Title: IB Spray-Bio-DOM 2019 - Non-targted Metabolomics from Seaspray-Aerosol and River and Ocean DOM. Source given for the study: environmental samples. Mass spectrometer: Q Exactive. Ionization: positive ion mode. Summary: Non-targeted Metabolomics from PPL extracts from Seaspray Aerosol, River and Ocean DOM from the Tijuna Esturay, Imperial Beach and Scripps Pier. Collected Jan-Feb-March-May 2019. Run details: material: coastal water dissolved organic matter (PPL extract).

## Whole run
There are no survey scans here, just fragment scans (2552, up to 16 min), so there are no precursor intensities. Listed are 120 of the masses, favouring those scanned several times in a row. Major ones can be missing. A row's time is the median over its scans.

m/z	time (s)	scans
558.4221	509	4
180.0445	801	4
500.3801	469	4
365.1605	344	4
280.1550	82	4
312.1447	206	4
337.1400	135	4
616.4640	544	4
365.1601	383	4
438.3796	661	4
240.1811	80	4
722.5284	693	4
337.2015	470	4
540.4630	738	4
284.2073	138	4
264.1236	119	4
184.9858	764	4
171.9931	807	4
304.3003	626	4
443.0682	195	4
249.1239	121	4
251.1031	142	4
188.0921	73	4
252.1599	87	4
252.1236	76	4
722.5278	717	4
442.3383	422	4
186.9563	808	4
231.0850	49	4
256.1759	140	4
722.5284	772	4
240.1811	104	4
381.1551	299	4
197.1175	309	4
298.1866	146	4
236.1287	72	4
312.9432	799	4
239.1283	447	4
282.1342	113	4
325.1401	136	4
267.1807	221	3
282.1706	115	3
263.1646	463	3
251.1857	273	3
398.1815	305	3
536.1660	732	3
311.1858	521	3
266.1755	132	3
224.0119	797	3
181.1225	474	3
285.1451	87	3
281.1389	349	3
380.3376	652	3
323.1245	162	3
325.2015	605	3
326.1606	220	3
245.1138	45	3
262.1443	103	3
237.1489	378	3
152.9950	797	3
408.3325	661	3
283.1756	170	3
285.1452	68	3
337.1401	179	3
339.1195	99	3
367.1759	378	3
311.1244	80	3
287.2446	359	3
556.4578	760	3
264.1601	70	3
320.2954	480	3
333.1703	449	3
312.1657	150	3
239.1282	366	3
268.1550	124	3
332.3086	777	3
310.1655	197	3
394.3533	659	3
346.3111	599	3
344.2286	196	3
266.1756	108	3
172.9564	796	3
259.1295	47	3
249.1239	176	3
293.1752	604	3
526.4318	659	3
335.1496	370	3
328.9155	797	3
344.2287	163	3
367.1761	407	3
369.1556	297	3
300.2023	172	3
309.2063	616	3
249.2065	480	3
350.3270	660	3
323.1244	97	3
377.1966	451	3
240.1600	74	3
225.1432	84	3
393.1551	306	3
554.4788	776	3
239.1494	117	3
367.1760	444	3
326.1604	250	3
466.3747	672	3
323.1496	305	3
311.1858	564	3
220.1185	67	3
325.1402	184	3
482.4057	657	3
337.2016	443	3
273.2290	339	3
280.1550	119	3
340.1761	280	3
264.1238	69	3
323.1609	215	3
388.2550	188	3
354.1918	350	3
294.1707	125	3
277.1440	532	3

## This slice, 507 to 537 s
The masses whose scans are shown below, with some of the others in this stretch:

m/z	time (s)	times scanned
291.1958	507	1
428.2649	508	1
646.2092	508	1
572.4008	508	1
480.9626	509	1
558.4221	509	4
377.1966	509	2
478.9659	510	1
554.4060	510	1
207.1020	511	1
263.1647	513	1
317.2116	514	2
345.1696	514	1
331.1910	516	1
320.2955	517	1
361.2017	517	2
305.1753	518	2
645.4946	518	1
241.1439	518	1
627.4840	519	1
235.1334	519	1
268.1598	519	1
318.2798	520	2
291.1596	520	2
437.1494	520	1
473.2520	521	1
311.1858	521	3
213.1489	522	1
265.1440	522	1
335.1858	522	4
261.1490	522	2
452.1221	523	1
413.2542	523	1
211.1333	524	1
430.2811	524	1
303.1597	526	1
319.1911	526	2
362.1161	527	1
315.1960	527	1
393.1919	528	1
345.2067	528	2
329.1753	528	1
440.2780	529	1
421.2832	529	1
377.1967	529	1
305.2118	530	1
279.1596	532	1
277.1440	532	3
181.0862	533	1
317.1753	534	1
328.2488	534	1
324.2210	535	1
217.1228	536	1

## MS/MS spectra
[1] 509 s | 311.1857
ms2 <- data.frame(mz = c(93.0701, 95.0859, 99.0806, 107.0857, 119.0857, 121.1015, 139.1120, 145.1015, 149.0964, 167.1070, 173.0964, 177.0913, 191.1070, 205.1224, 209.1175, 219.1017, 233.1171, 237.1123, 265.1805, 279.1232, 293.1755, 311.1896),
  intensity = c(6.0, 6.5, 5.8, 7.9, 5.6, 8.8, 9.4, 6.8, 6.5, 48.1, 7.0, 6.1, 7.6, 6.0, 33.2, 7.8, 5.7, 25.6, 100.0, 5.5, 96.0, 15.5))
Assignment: The ion is C17H27O5+. This scan alone may not settle the call.
Fragment ions: 93.0701 = C7H9+; 95.0859 = C7H11+; 99.0806 = C6H11O+; 107.0857 = C8H11+; 119.0857 = C9H11+ loss of C8H16O5; 121.1015 = C9H13+ loss of C8H14O5; 139.1120 = C9H15O+ loss of C8H12O4; 145.1015 = C11H13+ loss of C6H14O5; 149.0964 = C10H13O+ loss of C7H14O4; 167.1070 = C10H15O2+ loss of C7H12O3; 177.0913 = C11H13O2+ loss of C6H14O3; 191.1070 = C12H15O2+ loss of C5H12O3; 205.1224 = C13H17O2+ loss of C4H10O3; 209.1175 = C12H17O3+ loss of C5H10O2; 233.1171 = C14H17O3+; 237.1123 = C13H17O4+ loss of C4H10O; 265.1805 = C16H25O3+ loss of CH2O2; 293.1755 = C17H25O4+ loss of H2O; 311.1896 = C17H27O5+ (precursor)

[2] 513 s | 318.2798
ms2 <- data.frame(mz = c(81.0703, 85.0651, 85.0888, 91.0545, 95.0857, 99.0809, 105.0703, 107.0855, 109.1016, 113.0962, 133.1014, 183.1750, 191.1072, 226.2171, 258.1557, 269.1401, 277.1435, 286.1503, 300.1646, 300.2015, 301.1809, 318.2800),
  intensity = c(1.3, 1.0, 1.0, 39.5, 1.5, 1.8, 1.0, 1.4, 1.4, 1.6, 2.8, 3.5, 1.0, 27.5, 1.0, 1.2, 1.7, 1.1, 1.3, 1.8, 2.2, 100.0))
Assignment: Likely formula C21H36NO ([M]+, ion C21H36NO+). Likely class: Benzene and substituted derivatives.
Fragment ions: 91.0545 = C7H7+; 99.0809 = C6H11O+; 113.0962 = C7H13O+; 133.1014 = C10H13+ loss of C11H23NO; 183.1750 = C12H23O+ loss of C9H13N; 226.2171 = C14H28NO+ loss of C7H8; 318.2800 = C21H36NO+ (precursor)
Ranked candidates for C21H36NO [M]+: CCCCCCC(=O)CCCCC[N+](C)(C)Cc1ccccc1 (in silico): 18%; not listed: 82%

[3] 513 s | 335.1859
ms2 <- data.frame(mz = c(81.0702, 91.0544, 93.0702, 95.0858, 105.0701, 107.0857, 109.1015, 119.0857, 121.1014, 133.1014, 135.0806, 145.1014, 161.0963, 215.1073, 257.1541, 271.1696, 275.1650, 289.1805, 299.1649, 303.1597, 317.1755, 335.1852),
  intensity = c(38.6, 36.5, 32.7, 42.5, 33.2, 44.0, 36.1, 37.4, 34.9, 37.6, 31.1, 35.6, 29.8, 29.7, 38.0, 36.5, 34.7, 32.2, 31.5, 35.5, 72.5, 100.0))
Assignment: The ion is C19H27O5+.
Fragment ions: 81.0702 = C6H9+; 91.0544 = C7H7+; 93.0702 = C7H9+; 95.0858 = C7H11+; 105.0701 = C8H9+; 107.0857 = C8H11+; 109.1015 = C8H13+; 119.0857 = C9H11+; 121.1014 = C9H13+; 133.1014 = C10H13+; 135.0806 = C9H11O+; 145.1014 = C11H13+ loss of C8H14O5; 161.0963 = C11H13O+ loss of C8H14O4; 215.1073 = C14H15O2+ loss of C5H12O3; 257.1541 = C17H21O2+ loss of C2H6O3; 271.1696 = C18H23O2+ loss of CH2O2 + H2O; 275.1650 = C17H23O3+ loss of C2H4O2; 289.1805 = C18H25O3+ loss of CH2O2; 299.1649 = C19H23O3+ loss of 2 H2O; 303.1597 = C18H23O4+ loss of CH4O; 317.1755 = C19H25O4+ loss of H2O; 335.1852 = C19H27O5+ (precursor)

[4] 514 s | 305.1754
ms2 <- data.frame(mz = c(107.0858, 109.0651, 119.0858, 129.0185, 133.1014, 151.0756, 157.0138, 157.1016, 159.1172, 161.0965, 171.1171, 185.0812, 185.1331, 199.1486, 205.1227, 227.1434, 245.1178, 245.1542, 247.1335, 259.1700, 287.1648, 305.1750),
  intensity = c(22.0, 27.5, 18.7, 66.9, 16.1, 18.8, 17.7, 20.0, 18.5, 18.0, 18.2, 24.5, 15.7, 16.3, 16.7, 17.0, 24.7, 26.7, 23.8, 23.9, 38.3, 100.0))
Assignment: The ion is C18H25O4+.
Fragment ions: 107.0858 = C8H11+ loss of C10H14O4; 109.0651 = C7H9O+ loss of C11H16O3; 119.0858 = C9H11+ loss of C9H14O4; 129.0185 = C5H5O4+ loss of C13H20; 133.1014 = C10H13+ loss of C8H12O4; 151.0756 = C9H11O2+ loss of C9H14O2; 157.1016 = C12H13+ loss of C6H12O4; 159.1172 = C12H15+ loss of C6H10O4; 161.0965 = C11H13O+ loss of C7H12O3; 171.1171 = C13H15+ loss of C5H10O4; 185.0812 = C9H13O4+ loss of C9H12; 185.1331 = C14H17+ loss of C4H8O4; 199.1486 = C15H19+ loss of C3H6O4; 205.1227 = C13H17O2+ loss of C5H8O2; 227.1434 = C16H19O+ loss of C2H6O3; 245.1178 = C15H17O3+ loss of C3H8O; 245.1542 = C16H21O2+ loss of C2H4O2; 247.1335 = C15H19O3+ loss of C3H6O; 259.1700 = C17H23O2+ loss of CH2O2; 287.1648 = C18H23O3+ loss of H2O; 305.1750 = C18H25O4+ (precursor)

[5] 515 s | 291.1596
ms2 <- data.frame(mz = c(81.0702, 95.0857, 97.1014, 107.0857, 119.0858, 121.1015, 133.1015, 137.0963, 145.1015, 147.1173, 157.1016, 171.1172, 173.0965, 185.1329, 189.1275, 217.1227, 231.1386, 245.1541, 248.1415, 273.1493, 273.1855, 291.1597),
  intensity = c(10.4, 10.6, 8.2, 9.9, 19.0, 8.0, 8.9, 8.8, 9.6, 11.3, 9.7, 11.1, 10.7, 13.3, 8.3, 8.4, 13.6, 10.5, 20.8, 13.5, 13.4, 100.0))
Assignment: The ion is C17H23O4+.
Fragment ions: 81.0702 = C6H9+; 95.0857 = C7H11+ loss of C10H12O4; 97.1014 = C7H13+ loss of C10H10O4; 107.0857 = C8H11+ loss of C9H12O4; 119.0858 = C9H11+ loss of C8H12O4; 121.1015 = C9H13+ loss of C8H10O4; 133.1015 = C10H13+ loss of C7H10O4; 137.0963 = C9H13O+ loss of C8H10O3; 145.1015 = C11H13+ loss of C6H10O4; 147.1173 = C11H15+ loss of C6H8O4; 157.1016 = C12H13+ loss of C5H10O4; 171.1172 = C13H15+ loss of C4H8O4; 173.0965 = C12H13O+ loss of C5H10O3; 185.1329 = C14H17+ loss of C3H6O4; 189.1275 = C13H17O+ loss of C4H6O3; 217.1227 = C14H17O2+ loss of C3H6O2; 231.1386 = C15H19O2+ loss of C2H4O2; 245.1541 = C16H21O2+ loss of CH2O2; 248.1415 = C15H20O3+•; 273.1493 = C17H21O3+ loss of H2O; 291.1597 = C17H23O4+ (precursor)

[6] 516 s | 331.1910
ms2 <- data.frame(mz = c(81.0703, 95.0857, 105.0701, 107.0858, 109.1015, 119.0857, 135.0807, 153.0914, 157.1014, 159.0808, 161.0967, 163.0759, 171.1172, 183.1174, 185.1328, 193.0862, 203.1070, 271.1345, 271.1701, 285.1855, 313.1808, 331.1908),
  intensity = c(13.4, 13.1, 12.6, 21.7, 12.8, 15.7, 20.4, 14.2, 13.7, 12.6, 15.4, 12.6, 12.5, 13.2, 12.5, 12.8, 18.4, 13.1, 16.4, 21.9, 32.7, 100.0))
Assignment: The ion is C20H27O4+.
Fragment ions: 81.0703 = C6H9+; 95.0857 = C7H11+; 105.0701 = C8H9+; 107.0858 = C8H11+; 109.1015 = C8H13+; 119.0857 = C9H11+; 135.0807 = C9H11O+ loss of C11H16O3; 153.0914 = C9H13O2+ loss of C11H14O2; 157.1014 = C12H13+ loss of C8H14O4; 159.0808 = C11H11O+ loss of C9H16O3; 161.0967 = C11H13O+ loss of C9H14O3; 163.0759 = C10H11O2+ loss of C10H16O2; 171.1172 = C13H15+ loss of C7H12O4; 183.1174 = C14H15+ loss of C6H12O4; 185.1328 = C14H17+ loss of C6H10O4; 193.0862 = C11H13O3+ loss of C9H14O; 203.1070 = C13H15O2+ loss of C7H12O2; 271.1701 = C18H23O2+ loss of C2H4O2; 285.1855 = C19H25O2+ loss of CH2O2; 313.1808 = C20H25O3+ loss of H2O; 331.1908 = C20H27O4+ (precursor)

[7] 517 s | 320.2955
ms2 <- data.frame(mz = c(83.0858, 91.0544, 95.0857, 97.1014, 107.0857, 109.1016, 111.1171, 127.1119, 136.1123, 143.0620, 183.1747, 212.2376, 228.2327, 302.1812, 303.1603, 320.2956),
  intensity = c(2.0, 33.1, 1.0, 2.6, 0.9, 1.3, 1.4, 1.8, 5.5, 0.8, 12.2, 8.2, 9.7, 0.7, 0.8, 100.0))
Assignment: Likely formula C21H38NO ([M]+, ion C21H38NO+). Likely class: Benzene and substituted derivatives.
Fragment ions: 83.0858 = C6H11+; 91.0544 = C7H7+; 97.1014 = C7H13+; 111.1171 = C8H15+; 127.1119 = C8H15O+ loss of C13H23N; 136.1123 = C9H14N+ loss of C12H24O; 183.1747 = C12H23O+ loss of C9H15N; 212.2376 = C14H30N+ loss of C7H8O; 228.2327 = C14H30NO+ loss of C7H8; 320.2956 = C21H38NO+ (precursor)

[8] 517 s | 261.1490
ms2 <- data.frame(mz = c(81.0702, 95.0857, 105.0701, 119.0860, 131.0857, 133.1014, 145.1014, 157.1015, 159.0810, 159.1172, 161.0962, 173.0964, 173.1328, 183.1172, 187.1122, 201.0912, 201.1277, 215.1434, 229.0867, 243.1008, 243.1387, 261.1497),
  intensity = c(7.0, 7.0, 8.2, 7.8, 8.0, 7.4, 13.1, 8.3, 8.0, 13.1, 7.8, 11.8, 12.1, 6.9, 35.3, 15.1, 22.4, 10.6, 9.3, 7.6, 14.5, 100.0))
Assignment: The ion is C16H21O3+.
Fragment ions: 81.0702 = C6H9+ loss of C10H12O3; 95.0857 = C7H11+ loss of C9H10O3; 105.0701 = C8H9+ loss of C8H12O3; 119.0860 = C9H11+ loss of C7H10O3; 131.0857 = C10H11+ loss of C6H10O3; 133.1014 = C10H13+ loss of C6H8O3; 145.1014 = C11H13+ loss of C5H8O3; 157.1015 = C12H13+ loss of C4H8O3; 159.0810 = C11H11O+ loss of C5H10O2; 159.1172 = C12H15+ loss of C4H6O3; 161.0962 = C11H13O+ loss of C5H8O2; 173.0964 = C12H13O+ loss of C4H8O2; 173.1328 = C13H17+ loss of C3H4O3; 183.1172 = C14H15+ loss of C2H6O3; 187.1122 = C13H15O+ loss of C3H6O2; 201.0912 = C13H13O2+ loss of C3H8O; 201.1277 = C14H17O+ loss of C2H4O2; 215.1434 = C15H19O+ loss of CH2O2; 243.1387 = C16H19O2+ loss of H2O; 261.1497 = C16H21O3+ (precursor)

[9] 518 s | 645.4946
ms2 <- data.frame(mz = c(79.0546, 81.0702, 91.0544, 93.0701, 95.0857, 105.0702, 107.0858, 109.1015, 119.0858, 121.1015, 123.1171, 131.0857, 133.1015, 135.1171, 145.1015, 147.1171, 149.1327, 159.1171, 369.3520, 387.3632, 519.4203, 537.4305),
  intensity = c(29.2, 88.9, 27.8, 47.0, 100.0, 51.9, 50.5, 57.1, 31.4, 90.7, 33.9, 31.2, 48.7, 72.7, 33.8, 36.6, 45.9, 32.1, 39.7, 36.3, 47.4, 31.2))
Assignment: Ion formula probably C36H69O9+. Another ion of the same compound would help confirm this.
Fragment ions: 79.0546 = C6H7+; 81.0702 = C6H9+; 91.0544 = C7H7+; 93.0701 = C7H9+; 95.0857 = C7H11+; 105.0702 = C8H9+; 107.0858 = C8H11+; 109.1015 = C8H13+; 119.0858 = C9H11+; 121.1015 = C9H13+; 123.1171 = C9H15+; 131.0857 = C10H11+; 133.1015 = C10H13+; 135.1171 = C10H15+; 145.1015 = C11H13+; 147.1171 = C11H15+; 149.1327 = C11H17+; 159.1171 = C12H15+

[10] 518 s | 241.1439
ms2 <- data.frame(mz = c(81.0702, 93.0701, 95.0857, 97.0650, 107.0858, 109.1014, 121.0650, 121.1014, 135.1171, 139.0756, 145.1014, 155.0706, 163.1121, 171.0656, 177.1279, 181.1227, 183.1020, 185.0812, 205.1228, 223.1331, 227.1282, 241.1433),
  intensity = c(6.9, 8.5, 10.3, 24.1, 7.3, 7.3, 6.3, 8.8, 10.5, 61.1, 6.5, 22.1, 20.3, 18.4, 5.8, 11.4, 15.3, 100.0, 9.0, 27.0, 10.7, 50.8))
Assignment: Likely formula C13H20O4 ([M+H]+, ion C13H21O4+).
Fragment ions: 81.0702 = C6H9+ loss of C7H12O4; 93.0701 = C7H9+ loss of C6H12O4; 95.0857 = C7H11+ loss of C6H10O4; 97.0650 = C6H9O+ loss of C7H12O3; 107.0858 = C8H11+ loss of C5H10O4; 109.1014 = C8H13+ loss of C5H8O4; 121.0650 = C8H9O+ loss of C5H12O3; 121.1014 = C9H13+ loss of C4H8O4; 135.1171 = C10H15+ loss of C3H6O4; 139.0756 = C8H11O2+ loss of C5H10O2; 145.1014 = C11H13+; 155.0706 = C8H11O3+ loss of C5H10O; 163.1121 = C11H15O+ loss of C2H6O3; 171.0656 = C8H11O4+ loss of C5H10; 177.1279 = C12H17O+ loss of CH2O2 + H2O; 181.1227 = C11H17O2+ loss of C2H4O2; 183.1020 = C10H15O3+ loss of C3H6O; 185.0812 = C9H13O4+ loss of C4H8; 205.1228 = C13H17O2+ loss of 2 H2O; 223.1331 = C13H19O3+ loss of H2O; 227.1282 = C12H19O4+ loss of CH2; 241.1433 = C13H21O4+ (precursor)

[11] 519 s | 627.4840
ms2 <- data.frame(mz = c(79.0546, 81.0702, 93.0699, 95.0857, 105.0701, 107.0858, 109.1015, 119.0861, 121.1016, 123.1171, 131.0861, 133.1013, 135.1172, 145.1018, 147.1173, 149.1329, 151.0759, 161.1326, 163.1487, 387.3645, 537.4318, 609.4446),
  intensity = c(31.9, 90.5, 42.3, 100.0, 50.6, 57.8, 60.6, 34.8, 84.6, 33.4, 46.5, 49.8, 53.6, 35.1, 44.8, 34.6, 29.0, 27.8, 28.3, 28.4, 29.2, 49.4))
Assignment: Likely formula C36H66O8 ([M+H]+, ion C36H67O8+).
Fragment ions: 79.0546 = C6H7+; 81.0702 = C6H9+; 93.0699 = C7H9+; 95.0857 = C7H11+; 105.0701 = C8H9+; 107.0858 = C8H11+; 109.1015 = C8H13+; 119.0861 = C9H11+; 121.1016 = C9H13+; 123.1171 = C9H15+; 131.0861 = C10H11+; 133.1013 = C10H13+; 135.1172 = C10H15+; 145.1018 = C11H13+; 147.1173 = C11H15+; 149.1329 = C11H17+; 151.0759 = C9H11O2+; 161.1326 = C12H17+; 163.1487 = C12H19+; 537.4318 = C36H57O3+

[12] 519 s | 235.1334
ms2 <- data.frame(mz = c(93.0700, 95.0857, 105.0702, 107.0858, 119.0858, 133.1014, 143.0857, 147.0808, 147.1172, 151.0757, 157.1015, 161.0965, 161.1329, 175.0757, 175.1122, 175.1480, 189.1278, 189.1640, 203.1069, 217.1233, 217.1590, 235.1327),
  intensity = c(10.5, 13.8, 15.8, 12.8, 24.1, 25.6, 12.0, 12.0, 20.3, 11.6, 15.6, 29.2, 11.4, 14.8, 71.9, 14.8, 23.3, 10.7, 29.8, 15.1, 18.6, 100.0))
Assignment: The ion is C14H19O3+.
Fragment ions: 93.0700 = C7H9+ loss of C7H10O3; 95.0857 = C7H11+ loss of C7H8O3; 105.0702 = C8H9+ loss of C6H10O3; 107.0858 = C8H11+ loss of C6H8O3; 119.0858 = C9H11+ loss of C5H8O3; 133.1014 = C10H13+ loss of C4H6O3; 143.0857 = C11H11+ loss of C3H8O3; 147.0808 = C10H11O+ loss of C4H8O2; 147.1172 = C11H15+ loss of C3H4O3; 151.0757 = C9H11O2+ loss of C5H8O; 157.1015 = C12H13+ loss of C2H6O3; 161.0965 = C11H13O+ loss of C3H6O2; 161.1329 = C12H17+ loss of C2H2O3; 175.0757 = C11H11O2+ loss of C3H8O; 175.1122 = C12H15O+ loss of C2H4O2; 189.1278 = C13H17O+ loss of CH2O2; 203.1069 = C13H15O2+ loss of CH4O; 217.1233 = C14H17O2+ loss of H2O; 235.1327 = C14H19O3+ (precursor)

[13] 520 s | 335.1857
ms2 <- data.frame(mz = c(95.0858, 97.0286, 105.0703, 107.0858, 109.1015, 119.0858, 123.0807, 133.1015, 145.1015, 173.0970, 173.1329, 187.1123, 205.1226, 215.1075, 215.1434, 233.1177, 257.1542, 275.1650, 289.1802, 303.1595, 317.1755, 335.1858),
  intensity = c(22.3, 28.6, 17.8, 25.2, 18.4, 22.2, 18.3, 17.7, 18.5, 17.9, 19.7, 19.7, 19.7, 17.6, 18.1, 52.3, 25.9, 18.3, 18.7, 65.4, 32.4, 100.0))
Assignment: The ion is C19H27O5+.
Fragment ions: 95.0858 = C7H11+; 97.0286 = C5H5O2+; 105.0703 = C8H9+; 107.0858 = C8H11+; 109.1015 = C8H13+; 119.0858 = C9H11+; 123.0807 = C8H11O+; 133.1015 = C10H13+; 145.1015 = C11H13+ loss of C8H14O5; 173.0970 = C12H13O+ loss of C7H14O4; 173.1329 = C13H17+ loss of C6H10O5; 187.1123 = C13H15O+ loss of C6H12O4; 205.1226 = C13H17O2+ loss of C6H10O3; 215.1075 = C14H15O2+ loss of C5H12O3; 215.1434 = C15H19O+ loss of C4H8O4; 233.1177 = C14H17O3+ loss of C5H10O2; 257.1542 = C17H21O2+ loss of C2H6O3; 275.1650 = C17H23O3+ loss of C2H4O2; 289.1802 = C18H25O3+ loss of CH2O2; 303.1595 = C18H23O4+ loss of CH4O; 317.1755 = C19H25O4+ loss of H2O; 335.1858 = C19H27O5+ (precursor)

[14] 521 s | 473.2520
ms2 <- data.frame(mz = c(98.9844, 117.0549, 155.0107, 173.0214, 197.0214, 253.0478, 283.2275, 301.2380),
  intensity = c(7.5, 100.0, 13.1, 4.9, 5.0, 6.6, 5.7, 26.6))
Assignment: Tentatively the lipid LPG 14:0;O (C20H41O10P, [M+H]+).
Fragment ions: 98.9844 = H4O4P+; 117.0549 = C5H9O3+; 155.0107 = C3H8O5P+; 173.0214 = C3H10O6P+; 197.0214 = C5H10O6P+; 253.0478 = C8H14O7P+; 283.2275 = C17H31O3+; 301.2380 = C17H33O4+ loss of C3H9O6P

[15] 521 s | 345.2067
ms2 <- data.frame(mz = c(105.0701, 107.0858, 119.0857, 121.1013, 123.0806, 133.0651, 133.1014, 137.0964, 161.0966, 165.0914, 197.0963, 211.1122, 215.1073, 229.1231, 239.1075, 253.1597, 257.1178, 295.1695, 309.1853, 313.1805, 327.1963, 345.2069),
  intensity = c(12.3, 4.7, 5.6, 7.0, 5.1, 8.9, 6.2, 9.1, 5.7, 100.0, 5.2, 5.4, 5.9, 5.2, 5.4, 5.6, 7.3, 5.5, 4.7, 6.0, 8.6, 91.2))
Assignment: The ion is C21H29O4+.
Fragment ions: 105.0701 = C8H9+; 107.0858 = C8H11+; 119.0857 = C9H11+; 121.1013 = C9H13+; 123.0806 = C8H11O+; 133.0651 = C9H9O+; 133.1014 = C10H13+; 137.0964 = C9H13O+; 161.0966 = C11H13O+ loss of C10H16O3; 165.0914 = C10H13O2+ loss of C11H16O2; 197.0963 = C14H13O+ loss of C7H16O3; 211.1122 = C15H15O+ loss of C6H14O3; 215.1073 = C14H15O2+ loss of C7H14O2; 229.1231 = C15H17O2+ loss of C6H12O2; 253.1597 = C18H21O+ loss of C3H8O3; 257.1178 = C16H17O3+ loss of C5H12O; 295.1695 = C20H23O2+; 309.1853 = C21H25O2+ loss of 2 H2O; 313.1805 = C20H25O3+ loss of CH4O; 327.1963 = C21H27O3+ loss of H2O; 345.2069 = C21H29O4+ (precursor)

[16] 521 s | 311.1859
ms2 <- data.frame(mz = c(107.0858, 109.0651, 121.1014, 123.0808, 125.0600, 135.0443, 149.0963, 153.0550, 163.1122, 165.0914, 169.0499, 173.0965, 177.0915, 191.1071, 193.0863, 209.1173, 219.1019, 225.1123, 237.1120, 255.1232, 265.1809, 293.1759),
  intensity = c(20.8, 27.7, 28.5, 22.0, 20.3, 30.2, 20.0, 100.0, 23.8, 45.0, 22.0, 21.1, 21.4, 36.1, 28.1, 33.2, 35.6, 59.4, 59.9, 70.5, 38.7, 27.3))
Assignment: The ion is C17H27O5+.
Fragment ions: 107.0858 = C8H11+; 109.0651 = C7H9O+; 121.1014 = C9H13+ loss of C8H14O5; 123.0808 = C8H11O+ loss of C9H16O4; 125.0600 = C7H9O2+ loss of C10H18O3; 135.0443 = C8H7O2+ loss of C9H20O3; 149.0963 = C10H13O+ loss of C7H14O4; 153.0550 = C8H9O3+ loss of C9H18O2; 163.1122 = C11H15O+ loss of C6H12O4; 165.0914 = C10H13O2+ loss of C7H14O3; 169.0499 = C8H9O4+ loss of C9H18O; 177.0915 = C11H13O2+ loss of C6H14O3; 191.1071 = C12H15O2+ loss of C5H12O3; 193.0863 = C11H13O3+ loss of C6H14O2; 209.1173 = C12H17O3+ loss of C5H10O2; 225.1123 = C12H17O4+ loss of C5H10O; 237.1120 = C13H17O4+ loss of C4H10O; 255.1232 = C13H19O5+ loss of C4H8; 265.1809 = C16H25O3+ loss of CH2O2; 293.1759 = C17H25O4+ loss of H2O

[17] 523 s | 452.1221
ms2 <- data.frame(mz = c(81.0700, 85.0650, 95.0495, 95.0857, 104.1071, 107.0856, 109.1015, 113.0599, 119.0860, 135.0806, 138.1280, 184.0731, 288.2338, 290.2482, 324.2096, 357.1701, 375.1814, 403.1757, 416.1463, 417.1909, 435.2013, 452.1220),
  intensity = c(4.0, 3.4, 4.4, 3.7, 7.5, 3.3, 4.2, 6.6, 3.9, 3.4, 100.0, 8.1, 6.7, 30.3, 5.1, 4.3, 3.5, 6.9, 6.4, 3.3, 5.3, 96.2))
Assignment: By mass alone: 138.1280 C9H16N+, 113.0599 C6H9O2+, 104.1071 C5H14NO+. Formula: undetermined. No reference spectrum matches.

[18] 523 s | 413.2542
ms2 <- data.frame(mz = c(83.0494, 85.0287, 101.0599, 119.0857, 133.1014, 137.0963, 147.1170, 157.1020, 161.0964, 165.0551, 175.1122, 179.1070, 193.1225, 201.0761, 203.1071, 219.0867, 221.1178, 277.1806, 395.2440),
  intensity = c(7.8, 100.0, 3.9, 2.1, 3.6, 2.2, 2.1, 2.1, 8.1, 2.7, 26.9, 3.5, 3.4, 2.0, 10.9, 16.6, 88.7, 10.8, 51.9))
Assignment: Ion formula probably C22H37O7+.
Fragment ions: 83.0494 = C5H7O+; 85.0287 = C4H5O2+; 161.0964 = C11H13O+; 175.1122 = C12H15O+; 203.1071 = C13H15O2+; 219.0867 = C9H15O6+ loss of C13H22O; 221.1178 = C13H17O3+ loss of C9H20O4; 277.1806 = C17H25O3+ loss of C5H12O4; 395.2440 = C22H35O6+ loss of H2O

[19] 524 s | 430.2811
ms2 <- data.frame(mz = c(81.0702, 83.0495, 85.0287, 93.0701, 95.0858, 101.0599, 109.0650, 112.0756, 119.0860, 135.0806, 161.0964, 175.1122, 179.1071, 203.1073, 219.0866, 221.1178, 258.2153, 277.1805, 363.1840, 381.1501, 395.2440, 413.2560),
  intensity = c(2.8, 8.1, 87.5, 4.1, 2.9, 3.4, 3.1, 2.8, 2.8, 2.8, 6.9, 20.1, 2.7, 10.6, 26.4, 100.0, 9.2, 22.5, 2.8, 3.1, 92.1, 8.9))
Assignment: The ion is C22H40NO7+.
Fragment ions: 83.0495 = C5H7O+; 85.0287 = C4H5O2+; 93.0701 = C7H9+; 161.0964 = C11H13O+; 175.1122 = C12H15O+; 203.1073 = C13H15O2+; 219.0866 = C9H15O6+; 221.1178 = C13H17O3+; 395.2440 = C22H35O6+ loss of H2O + NH3

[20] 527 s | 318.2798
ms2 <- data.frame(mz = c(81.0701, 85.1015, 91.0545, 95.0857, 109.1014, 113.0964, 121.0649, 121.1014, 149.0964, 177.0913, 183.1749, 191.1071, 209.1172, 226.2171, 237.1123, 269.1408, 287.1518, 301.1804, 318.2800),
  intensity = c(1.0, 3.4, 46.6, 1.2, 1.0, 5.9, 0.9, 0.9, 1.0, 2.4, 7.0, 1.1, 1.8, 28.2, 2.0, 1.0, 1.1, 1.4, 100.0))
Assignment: Likely formula C21H36NO ([M]+, ion C21H36NO+). Likely class: Benzene and substituted derivatives.
Fragment ions: 85.1015 = C6H13+; 91.0545 = C7H7+; 113.0964 = C7H13O+; 183.1749 = C12H23O+ loss of C9H13N; 226.2171 = C14H28NO+ loss of C7H8; 318.2800 = C21H36NO+ (precursor)
Ranked candidates for C21H36NO [M]+: CCCCCCC(=O)CCCCC[N+](C)(C)Cc1ccccc1 (in silico): 18%; not listed: 82%

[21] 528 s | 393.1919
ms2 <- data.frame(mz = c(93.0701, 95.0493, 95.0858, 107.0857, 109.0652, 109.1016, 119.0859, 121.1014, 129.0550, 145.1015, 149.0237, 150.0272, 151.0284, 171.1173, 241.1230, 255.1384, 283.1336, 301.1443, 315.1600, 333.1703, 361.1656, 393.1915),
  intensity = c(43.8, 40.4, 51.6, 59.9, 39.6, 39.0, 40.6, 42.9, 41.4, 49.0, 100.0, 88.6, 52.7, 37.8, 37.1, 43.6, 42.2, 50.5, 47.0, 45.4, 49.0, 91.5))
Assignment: Likely formula C21H28O7 ([M+H]+, ion C21H29O7+).
Fragment ions: 93.0701 = C7H9+; 95.0493 = C6H7O+; 95.0858 = C7H11+; 107.0857 = C8H11+; 109.0652 = C7H9O+; 109.1016 = C8H13+; 119.0859 = C9H11+; 121.1014 = C9H13+; 129.0550 = C6H9O3+; 145.1015 = C11H13+; 149.0237 = C8H5O3+; 171.1173 = C13H15+; 241.1230 = C16H17O2+ loss of C5H12O5; 255.1384 = C17H19O2+ loss of C4H10O5; 283.1336 = C18H19O3+; 301.1443 = C18H21O4+ loss of C3H8O3; 315.1600 = C19H23O4+ loss of C2H6O3; 333.1703 = C19H25O5+ loss of C2H4O2; 361.1656 = C20H25O6+ loss of CH4O; 393.1915 = C21H29O7+ (precursor)

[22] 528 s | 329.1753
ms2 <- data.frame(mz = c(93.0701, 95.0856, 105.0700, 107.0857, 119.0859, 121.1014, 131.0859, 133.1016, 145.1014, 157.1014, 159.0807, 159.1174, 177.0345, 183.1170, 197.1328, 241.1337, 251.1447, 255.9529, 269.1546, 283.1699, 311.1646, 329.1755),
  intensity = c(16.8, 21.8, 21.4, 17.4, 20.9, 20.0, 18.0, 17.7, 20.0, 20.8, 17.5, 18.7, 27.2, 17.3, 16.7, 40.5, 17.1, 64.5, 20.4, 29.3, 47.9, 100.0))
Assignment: The ion is C20H25O4+.
Fragment ions: 93.0701 = C7H9+; 95.0856 = C7H11+; 105.0700 = C8H9+; 107.0857 = C8H11+; 119.0859 = C9H11+; 121.1014 = C9H13+; 131.0859 = C10H11+ loss of C10H14O4; 133.1016 = C10H13+ loss of C10H12O4; 145.1014 = C11H13+ loss of C9H12O4; 157.1014 = C12H13+ loss of C8H12O4; 159.0807 = C11H11O+ loss of C9H14O3; 159.1174 = C12H15+ loss of C8H10O4; 183.1170 = C14H15+ loss of C6H10O4; 197.1328 = C15H17+ loss of C5H8O4; 269.1546 = C18H21O2+ loss of C2H4O2; 283.1699 = C19H23O2+ loss of CH2O2; 311.1646 = C20H23O3+ loss of H2O; 329.1755 = C20H25O4+ (precursor)

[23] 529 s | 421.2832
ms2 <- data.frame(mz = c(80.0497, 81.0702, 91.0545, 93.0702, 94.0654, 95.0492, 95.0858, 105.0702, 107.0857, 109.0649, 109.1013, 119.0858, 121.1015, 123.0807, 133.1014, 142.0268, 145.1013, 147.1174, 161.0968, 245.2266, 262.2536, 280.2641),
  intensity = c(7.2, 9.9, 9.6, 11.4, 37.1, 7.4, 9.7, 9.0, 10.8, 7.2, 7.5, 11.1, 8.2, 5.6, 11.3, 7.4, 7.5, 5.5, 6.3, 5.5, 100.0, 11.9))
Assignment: Likely formula C20H41N2O5P ([M+H]+, ion C20H42N2O5P+). Likely class: Organic phosphoric acids and derivatives.
Fragment ions: 80.0497 = C5H6N+; 81.0702 = C6H9+; 91.0545 = C7H7+; 93.0702 = C7H9+; 94.0654 = C6H8N+; 95.0492 = C6H7O+; 95.0858 = C7H11+; 105.0702 = C8H9+; 107.0857 = C8H11+; 109.0649 = C7H9O+; 109.1013 = C8H13+; 119.0858 = C9H11+; 121.1015 = C9H13+; 123.0807 = C8H11O+; 133.1014 = C10H13+; 142.0268 = C2H9NO4P+; 145.1013 = C11H13+; 147.1174 = C11H15+; 161.0968 = C11H13O+; 245.2266 = C18H29+; 262.2536 = C18H32N+; 280.2641 = C18H34NO+ loss of C2H8NO4P
Ranked candidates for C20H41N2O5P [M+H]+: CCCCCCCCCC=CCCC=CC(O)C(N)COP(=O)(O)OCCN (in silico): 16%; not listed: 84%

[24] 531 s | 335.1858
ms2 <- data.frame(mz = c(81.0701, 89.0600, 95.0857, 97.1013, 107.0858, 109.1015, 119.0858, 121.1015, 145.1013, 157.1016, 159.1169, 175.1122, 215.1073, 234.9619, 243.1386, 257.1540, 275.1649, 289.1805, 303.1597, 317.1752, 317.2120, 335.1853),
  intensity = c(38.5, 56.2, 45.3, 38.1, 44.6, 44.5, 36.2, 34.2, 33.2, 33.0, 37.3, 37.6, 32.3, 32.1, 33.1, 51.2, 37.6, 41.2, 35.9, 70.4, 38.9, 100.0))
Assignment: The ion is C19H27O5+.
Fragment ions: 81.0701 = C6H9+; 95.0857 = C7H11+; 97.1013 = C7H13+; 107.0858 = C8H11+; 109.1015 = C8H13+; 119.0858 = C9H11+; 121.1015 = C9H13+; 145.1013 = C11H13+ loss of C8H14O5; 157.1016 = C12H13+ loss of C7H14O5; 159.1169 = C12H15+ loss of C7H12O5; 175.1122 = C12H15O+ loss of C7H12O4; 215.1073 = C14H15O2+ loss of C5H12O3; 243.1386 = C16H19O2+ loss of C3H8O3; 257.1540 = C17H21O2+ loss of C2H6O3; 275.1649 = C17H23O3+ loss of C2H4O2; 289.1805 = C18H25O3+ loss of CH2O2; 303.1597 = C18H23O4+ loss of CH4O; 317.1752 = C19H25O4+ loss of H2O; 335.1853 = C19H27O5+ (precursor)

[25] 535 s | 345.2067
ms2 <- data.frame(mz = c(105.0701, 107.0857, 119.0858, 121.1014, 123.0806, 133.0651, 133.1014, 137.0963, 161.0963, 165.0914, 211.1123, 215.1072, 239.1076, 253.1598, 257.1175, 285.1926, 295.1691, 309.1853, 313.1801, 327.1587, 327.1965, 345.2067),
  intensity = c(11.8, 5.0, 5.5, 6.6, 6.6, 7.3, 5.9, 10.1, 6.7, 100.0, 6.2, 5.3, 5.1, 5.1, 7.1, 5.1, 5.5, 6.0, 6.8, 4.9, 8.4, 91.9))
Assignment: The ion is C21H29O4+.
Fragment ions: 105.0701 = C8H9+; 107.0857 = C8H11+; 119.0858 = C9H11+; 121.1014 = C9H13+; 123.0806 = C8H11O+; 133.0651 = C9H9O+; 133.1014 = C10H13+; 137.0963 = C9H13O+; 161.0963 = C11H13O+ loss of C10H16O3; 165.0914 = C10H13O2+ loss of C11H16O2; 211.1123 = C15H15O+ loss of C6H14O3; 215.1072 = C14H15O2+ loss of C7H14O2; 253.1598 = C18H21O+ loss of C3H8O3; 257.1175 = C16H17O3+ loss of C5H12O; 295.1691 = C20H23O2+; 309.1853 = C21H25O2+ loss of 2 H2O; 313.1801 = C20H25O3+ loss of CH4O; 327.1965 = C21H27O3+ loss of H2O; 345.2067 = C21H29O4+ (precursor)

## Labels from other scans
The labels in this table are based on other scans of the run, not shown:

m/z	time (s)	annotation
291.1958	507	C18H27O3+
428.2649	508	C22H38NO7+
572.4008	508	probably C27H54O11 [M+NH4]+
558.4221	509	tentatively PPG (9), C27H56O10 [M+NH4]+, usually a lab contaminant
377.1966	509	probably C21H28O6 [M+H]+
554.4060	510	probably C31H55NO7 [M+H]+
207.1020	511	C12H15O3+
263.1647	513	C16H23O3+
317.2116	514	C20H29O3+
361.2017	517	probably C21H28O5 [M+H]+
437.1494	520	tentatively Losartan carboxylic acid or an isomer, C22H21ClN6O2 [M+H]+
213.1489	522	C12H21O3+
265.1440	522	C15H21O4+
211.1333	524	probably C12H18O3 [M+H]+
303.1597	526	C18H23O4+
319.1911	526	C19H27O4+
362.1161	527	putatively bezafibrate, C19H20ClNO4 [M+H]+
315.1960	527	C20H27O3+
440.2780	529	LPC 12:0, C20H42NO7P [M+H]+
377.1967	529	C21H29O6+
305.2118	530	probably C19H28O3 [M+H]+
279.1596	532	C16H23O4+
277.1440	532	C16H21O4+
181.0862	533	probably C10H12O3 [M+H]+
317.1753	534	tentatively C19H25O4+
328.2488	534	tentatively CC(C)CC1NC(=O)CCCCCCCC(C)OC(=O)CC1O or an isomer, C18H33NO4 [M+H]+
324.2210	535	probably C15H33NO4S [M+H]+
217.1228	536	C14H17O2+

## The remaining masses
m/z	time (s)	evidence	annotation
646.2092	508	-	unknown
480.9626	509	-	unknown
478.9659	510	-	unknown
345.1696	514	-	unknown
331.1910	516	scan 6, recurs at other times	C20H27O4+ (perhaps background, or a peak's tail)
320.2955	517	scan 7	probably C21H38NO [M]+
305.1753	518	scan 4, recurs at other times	C18H25O4+ (perhaps background, or a peak's tail)
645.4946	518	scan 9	tentatively C36H69O9+
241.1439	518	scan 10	probably C13H20O4 [M+H]+
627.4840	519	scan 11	probably C36H66O8 [M+H]+
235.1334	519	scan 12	C14H19O3+
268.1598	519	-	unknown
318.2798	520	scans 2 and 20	probably C21H36NO [M]+
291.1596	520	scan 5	C17H23O4+
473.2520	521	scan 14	tentatively LPG 14:0;O, C20H41O10P [M+H]+
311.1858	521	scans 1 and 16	probably C17H27O5+
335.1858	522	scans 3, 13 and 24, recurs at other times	C19H27O5+ (perhaps background, or a peak's tail)
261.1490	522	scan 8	C16H21O3+
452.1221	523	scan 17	unknown
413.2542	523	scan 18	tentatively C22H37O7+
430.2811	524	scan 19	C22H40NO7+
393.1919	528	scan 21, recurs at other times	probably C21H28O7 [M+H]+ (perhaps background, or a peak's tail)
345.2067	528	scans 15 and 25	C21H29O4+
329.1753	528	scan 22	C20H25O4+
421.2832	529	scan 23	probably C20H41N2O5P [M+H]+